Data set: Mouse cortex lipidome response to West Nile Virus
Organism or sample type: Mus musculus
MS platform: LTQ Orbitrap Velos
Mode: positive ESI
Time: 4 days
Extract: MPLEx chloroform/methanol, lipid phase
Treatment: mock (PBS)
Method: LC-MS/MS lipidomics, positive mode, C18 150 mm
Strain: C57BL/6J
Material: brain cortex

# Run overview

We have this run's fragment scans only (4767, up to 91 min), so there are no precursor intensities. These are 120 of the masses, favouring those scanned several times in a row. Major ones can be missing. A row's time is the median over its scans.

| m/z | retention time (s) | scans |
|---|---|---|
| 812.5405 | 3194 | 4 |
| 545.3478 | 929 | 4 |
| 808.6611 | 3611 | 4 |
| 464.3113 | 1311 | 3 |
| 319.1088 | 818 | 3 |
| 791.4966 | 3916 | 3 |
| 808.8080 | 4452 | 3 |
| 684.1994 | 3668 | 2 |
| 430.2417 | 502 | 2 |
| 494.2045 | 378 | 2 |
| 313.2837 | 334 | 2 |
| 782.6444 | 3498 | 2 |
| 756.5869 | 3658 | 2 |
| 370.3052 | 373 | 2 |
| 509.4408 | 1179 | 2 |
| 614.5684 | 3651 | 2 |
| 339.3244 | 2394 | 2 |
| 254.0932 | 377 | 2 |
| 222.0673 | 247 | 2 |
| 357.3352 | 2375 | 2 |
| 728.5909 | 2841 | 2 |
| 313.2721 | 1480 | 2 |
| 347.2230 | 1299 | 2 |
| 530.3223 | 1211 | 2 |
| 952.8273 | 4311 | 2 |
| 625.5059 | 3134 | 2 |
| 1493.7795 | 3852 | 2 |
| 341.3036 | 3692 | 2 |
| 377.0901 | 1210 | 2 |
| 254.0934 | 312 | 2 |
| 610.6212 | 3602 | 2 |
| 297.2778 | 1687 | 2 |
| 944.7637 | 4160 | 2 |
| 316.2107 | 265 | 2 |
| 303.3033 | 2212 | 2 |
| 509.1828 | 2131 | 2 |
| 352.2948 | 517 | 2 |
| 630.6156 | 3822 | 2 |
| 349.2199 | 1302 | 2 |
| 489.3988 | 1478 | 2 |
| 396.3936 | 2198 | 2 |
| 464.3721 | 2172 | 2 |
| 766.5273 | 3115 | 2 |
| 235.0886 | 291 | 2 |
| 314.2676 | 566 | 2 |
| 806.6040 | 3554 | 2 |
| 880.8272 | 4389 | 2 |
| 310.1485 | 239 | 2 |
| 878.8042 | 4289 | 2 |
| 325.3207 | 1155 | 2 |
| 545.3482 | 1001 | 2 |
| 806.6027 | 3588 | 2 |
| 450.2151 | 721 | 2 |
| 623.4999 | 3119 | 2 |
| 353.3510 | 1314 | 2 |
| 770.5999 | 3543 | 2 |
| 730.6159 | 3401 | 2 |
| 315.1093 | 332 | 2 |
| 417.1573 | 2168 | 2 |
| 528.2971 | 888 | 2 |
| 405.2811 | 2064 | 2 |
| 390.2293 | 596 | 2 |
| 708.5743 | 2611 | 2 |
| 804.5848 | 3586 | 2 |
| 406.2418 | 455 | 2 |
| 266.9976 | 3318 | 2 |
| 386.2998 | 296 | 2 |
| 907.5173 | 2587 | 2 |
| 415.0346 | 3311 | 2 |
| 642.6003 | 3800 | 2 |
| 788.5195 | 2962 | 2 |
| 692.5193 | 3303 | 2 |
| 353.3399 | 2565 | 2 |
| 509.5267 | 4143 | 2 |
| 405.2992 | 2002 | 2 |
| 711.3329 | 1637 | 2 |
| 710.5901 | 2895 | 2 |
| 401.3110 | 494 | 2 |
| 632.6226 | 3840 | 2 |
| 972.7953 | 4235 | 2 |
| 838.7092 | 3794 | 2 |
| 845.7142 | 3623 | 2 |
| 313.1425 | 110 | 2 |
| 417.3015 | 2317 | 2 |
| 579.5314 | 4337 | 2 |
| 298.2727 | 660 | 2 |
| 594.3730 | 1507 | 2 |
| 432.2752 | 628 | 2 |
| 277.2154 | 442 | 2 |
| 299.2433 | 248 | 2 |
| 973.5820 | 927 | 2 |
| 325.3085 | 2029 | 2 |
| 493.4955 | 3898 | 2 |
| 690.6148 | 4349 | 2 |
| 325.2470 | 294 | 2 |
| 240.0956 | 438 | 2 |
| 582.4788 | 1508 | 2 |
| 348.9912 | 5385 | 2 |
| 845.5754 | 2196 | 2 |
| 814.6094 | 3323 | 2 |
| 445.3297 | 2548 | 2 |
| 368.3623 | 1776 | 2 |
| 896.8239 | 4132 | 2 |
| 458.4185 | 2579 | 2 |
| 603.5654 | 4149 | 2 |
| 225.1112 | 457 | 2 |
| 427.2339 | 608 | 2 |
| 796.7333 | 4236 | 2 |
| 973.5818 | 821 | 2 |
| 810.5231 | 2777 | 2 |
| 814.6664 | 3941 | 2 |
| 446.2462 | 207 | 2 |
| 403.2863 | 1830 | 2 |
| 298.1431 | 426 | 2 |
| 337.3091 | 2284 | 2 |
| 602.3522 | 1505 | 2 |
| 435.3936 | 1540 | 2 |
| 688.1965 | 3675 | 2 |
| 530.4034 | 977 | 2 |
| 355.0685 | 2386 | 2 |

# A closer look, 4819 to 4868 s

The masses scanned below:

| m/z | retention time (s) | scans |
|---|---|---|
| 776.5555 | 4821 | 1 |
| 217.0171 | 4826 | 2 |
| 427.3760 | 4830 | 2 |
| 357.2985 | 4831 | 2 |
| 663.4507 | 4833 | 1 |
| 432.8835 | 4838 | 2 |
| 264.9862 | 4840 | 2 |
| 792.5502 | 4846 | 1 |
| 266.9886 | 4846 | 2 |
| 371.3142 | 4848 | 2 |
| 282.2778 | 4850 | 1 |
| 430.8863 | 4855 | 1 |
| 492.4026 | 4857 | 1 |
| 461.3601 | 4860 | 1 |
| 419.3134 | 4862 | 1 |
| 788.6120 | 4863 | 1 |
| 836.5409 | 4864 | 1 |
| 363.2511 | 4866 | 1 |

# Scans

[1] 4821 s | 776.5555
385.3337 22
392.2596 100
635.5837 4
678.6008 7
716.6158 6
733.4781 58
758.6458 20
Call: Tentative composition C45H79NO7P+.

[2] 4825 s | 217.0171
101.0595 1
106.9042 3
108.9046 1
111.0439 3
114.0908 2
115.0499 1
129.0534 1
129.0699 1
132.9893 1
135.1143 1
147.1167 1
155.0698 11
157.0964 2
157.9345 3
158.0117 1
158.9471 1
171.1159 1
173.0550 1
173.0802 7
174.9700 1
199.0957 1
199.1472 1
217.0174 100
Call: Small ions: 111.0439 C6H7O2+.

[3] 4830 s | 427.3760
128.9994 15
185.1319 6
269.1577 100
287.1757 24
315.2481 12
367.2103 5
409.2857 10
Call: Composition C26H51O4+; not identified further. This scan alone may not settle the call. Much of the strong signal is not assigned to this ion.

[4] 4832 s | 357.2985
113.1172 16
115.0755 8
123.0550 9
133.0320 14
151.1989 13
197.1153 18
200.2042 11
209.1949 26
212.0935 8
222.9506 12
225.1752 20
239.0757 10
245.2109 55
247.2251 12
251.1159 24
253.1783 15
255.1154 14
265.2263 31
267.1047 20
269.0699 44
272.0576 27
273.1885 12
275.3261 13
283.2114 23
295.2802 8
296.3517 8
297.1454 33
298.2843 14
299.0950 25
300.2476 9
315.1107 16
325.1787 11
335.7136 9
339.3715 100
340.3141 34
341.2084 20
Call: Tentative composition C21H41O4+. This scan alone may not settle the call. Much of the strong signal is not assigned to this ion.

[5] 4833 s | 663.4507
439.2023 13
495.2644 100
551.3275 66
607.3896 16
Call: Likely Tris(2,4-di-tert-butylphenyl)phosphate, CC(C)(C)c1ccc(OP(=O)(Oc2ccc(C(C)(C)C)cc2C(C)(C)C)Oc2ccc(C(C)(C)C)cc2C(C)(C)C)c(C(C)(C)C)c1 (C42H63O4P, [M+H]+). (p = 0.80). Class: Organic phosphoric acids and derivatives.
Annotated peaks: 439.2023 C26H32O4P+; 495.2644 C30H40O4P+; 551.3275 C34H48O4P+; 607.3896 C38H56O4P+ (C4H8 lost)
Ranked candidates for C42H63O4P [M+H]+: Tris(2,4-di-tert-butylphenyl)phosphate, CC(C)(C)c1ccc(OP(=O)(Oc2ccc(C(C)(C)C)cc2C(C)(C)C)Oc2ccc(C(C)(C)C)cc2C(C)(C)C)c(C(C)(C)C)c1 (0.80); tris(3,5-ditert-butylphenyl) phosphate, CC(C)(C)c1cc(OP(=O)(Oc2cc(C(C)(C)C)cc(C(C)(C)C)c2)Oc2cc(C(C)(C)C)cc(C(C)(C)C)c2)cc(C(C)(C)C)c1 (0.04); other (0.16)

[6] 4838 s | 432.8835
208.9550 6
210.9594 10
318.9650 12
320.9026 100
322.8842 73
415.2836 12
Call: Reads as inorganic or metal-containing ion. This scan alone may not settle the call. (p = 0.78)

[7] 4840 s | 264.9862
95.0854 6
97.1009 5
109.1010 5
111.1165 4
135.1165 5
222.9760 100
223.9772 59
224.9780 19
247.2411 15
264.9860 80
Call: Neutral losses: C2H2O to 222.9760.

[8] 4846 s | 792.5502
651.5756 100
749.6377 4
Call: Tentative composition C45H79NO8P+.

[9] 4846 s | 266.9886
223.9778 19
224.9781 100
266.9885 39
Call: Reads as inorganic or metal-containing ion. (p = 0.80)

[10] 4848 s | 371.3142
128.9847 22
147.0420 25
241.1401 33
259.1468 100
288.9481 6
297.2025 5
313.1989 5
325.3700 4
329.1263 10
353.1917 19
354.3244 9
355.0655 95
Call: Composition C22H43O4+; not identified further. This scan alone may not settle the call. Much of the strong signal is not assigned to this ion.

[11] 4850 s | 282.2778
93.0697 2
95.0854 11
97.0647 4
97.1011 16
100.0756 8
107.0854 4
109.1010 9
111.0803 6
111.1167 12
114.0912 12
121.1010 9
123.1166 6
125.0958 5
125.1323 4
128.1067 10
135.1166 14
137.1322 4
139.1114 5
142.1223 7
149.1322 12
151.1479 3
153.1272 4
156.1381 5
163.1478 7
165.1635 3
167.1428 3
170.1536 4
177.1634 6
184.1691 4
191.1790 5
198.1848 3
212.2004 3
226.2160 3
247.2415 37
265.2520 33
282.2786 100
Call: A weak lead: FA 18:1 amide, C18H35NO, [M+H]+. (p = 0.53).
Annotated peaks: 93.0697 C7H9+; 95.0854 C7H11+; 97.0647 C6H9O+; 97.1011 C7H13+; 100.0756 C5H10NO+; 107.0854 C8H11+; 109.1010 C8H13+; 111.0803 C7H11O+; 111.1167 C8H15+; 114.0912 C6H12NO+; 121.1010 C9H13+; 123.1166 C9H15+; 125.0958 C8H13O+; 125.1323 C9H17+; 128.1067 C7H14NO+; 135.1166 C10H15+; 137.1322 C10H17+; 139.1114 C9H15O+; 142.1223 C8H16NO+; 149.1322 C11H17+; 151.1479 C11H19+; 153.1272 C10H17O+; 156.1381 C9H18NO+; 165.1635 C12H21+; 167.1428 C11H19O+; 170.1536 C10H20NO+; 184.1691 C11H22NO+ (C7H14 lost); 198.1848 C12H24NO+ (C6H12 lost); 212.2004 C13H26NO+ (C5H10 lost); 226.2160 C14H28NO+ (C4H8 lost); 247.2415 C18H31+ (H2O + NH3 lost); 265.2520 C18H33O+ (NH3 lost); 282.2786 precursor

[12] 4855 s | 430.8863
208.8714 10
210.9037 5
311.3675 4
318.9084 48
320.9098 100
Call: Candidate ion formulas, none certain: C8H9BrNaO12S+ 0.74. If right, neutral C8H9BrO12S, [M+Na]+.

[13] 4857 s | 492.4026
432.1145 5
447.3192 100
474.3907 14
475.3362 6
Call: Tentative composition C30H54NO4+. This scan alone may not settle the call. Much of the strong signal is not assigned to this ion.

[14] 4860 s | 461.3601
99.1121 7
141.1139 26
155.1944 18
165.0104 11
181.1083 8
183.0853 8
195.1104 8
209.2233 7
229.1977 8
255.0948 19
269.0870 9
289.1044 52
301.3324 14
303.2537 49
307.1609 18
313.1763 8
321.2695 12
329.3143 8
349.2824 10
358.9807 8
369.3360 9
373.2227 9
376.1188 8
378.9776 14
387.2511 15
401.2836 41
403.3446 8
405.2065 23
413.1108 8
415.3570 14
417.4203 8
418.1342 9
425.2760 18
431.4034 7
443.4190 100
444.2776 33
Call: Tentative composition C29H49O4+. Much of the strong signal is not assigned to this ion.

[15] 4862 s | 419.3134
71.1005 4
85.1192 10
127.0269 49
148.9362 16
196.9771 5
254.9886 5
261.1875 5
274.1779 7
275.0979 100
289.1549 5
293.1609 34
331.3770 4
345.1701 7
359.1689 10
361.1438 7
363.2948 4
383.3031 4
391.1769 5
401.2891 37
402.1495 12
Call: Composition C26H43O4+; not identified further. This scan alone may not settle the call. Much of the strong signal is not assigned to this ion.

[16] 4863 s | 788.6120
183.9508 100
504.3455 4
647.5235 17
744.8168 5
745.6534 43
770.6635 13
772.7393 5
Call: Tentative composition C44H87NO8P+.

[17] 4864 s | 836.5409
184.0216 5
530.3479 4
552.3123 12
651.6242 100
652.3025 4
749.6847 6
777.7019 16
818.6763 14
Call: Tentative composition C46H79NO10P+. This scan alone may not settle the call.

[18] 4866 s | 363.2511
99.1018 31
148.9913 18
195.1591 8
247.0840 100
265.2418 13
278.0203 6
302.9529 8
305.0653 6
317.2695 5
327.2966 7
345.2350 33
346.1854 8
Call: Composition C22H35O4+; not identified further. This scan alone may not settle the call. Much of the strong signal is not assigned to this ion.

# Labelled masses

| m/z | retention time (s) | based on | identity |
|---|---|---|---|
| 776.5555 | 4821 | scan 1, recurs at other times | tentatively C45H79NO7P+ (perhaps background, or a peak's tail) |
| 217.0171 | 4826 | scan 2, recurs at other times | unassigned (perhaps background, or a peak's tail) |
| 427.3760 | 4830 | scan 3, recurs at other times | probably C26H51O4+ (the spectrum may be mixed) (perhaps background, or a peak's tail) |
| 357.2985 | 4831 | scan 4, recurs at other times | tentatively C21H41O4+ (the spectrum may be mixed) (perhaps background, or a peak's tail) |
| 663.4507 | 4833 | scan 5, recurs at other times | likely Tris(2,4-di-tert-butylphenyl)phosphate, C42H63O4P [M+H]+, usually a lab contaminant (perhaps background, or a peak's tail) |
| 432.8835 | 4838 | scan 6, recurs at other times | probably an inorganic or metal-containing ion (perhaps background, or a peak's tail) |
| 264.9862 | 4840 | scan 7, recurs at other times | unassigned (perhaps background, or a peak's tail) |
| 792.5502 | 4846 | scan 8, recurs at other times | tentatively C45H79NO8P+ (perhaps background, or a peak's tail) |
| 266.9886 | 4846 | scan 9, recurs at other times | probably an inorganic or metal-containing ion (perhaps background, or a peak's tail) |
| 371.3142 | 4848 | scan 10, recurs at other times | probably C22H43O4+ (the spectrum may be mixed) (perhaps background, or a peak's tail) |
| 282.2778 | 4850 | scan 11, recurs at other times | tentatively FA 18:1 amide, C18H35NO [M+H]+, usually a lab contaminant (perhaps background, or a peak's tail) |
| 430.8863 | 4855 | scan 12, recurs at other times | unassigned (perhaps background, or a peak's tail) |
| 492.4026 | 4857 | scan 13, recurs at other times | tentatively C30H54NO4+ (the spectrum may be mixed) (perhaps background, or a peak's tail) |
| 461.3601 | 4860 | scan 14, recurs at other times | tentatively C29H49O4+ (the spectrum may be mixed) (perhaps background, or a peak's tail) |
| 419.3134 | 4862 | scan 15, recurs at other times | probably C26H43O4+ (the spectrum may be mixed) (perhaps background, or a peak's tail) |
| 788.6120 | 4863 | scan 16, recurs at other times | tentatively C44H87NO8P+ (perhaps background, or a peak's tail) |
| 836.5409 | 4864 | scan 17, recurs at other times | tentatively C46H79NO10P+ (perhaps background, or a peak's tail) |
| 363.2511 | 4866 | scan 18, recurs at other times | probably C22H35O4+ (the spectrum may be mixed) (perhaps background, or a peak's tail) |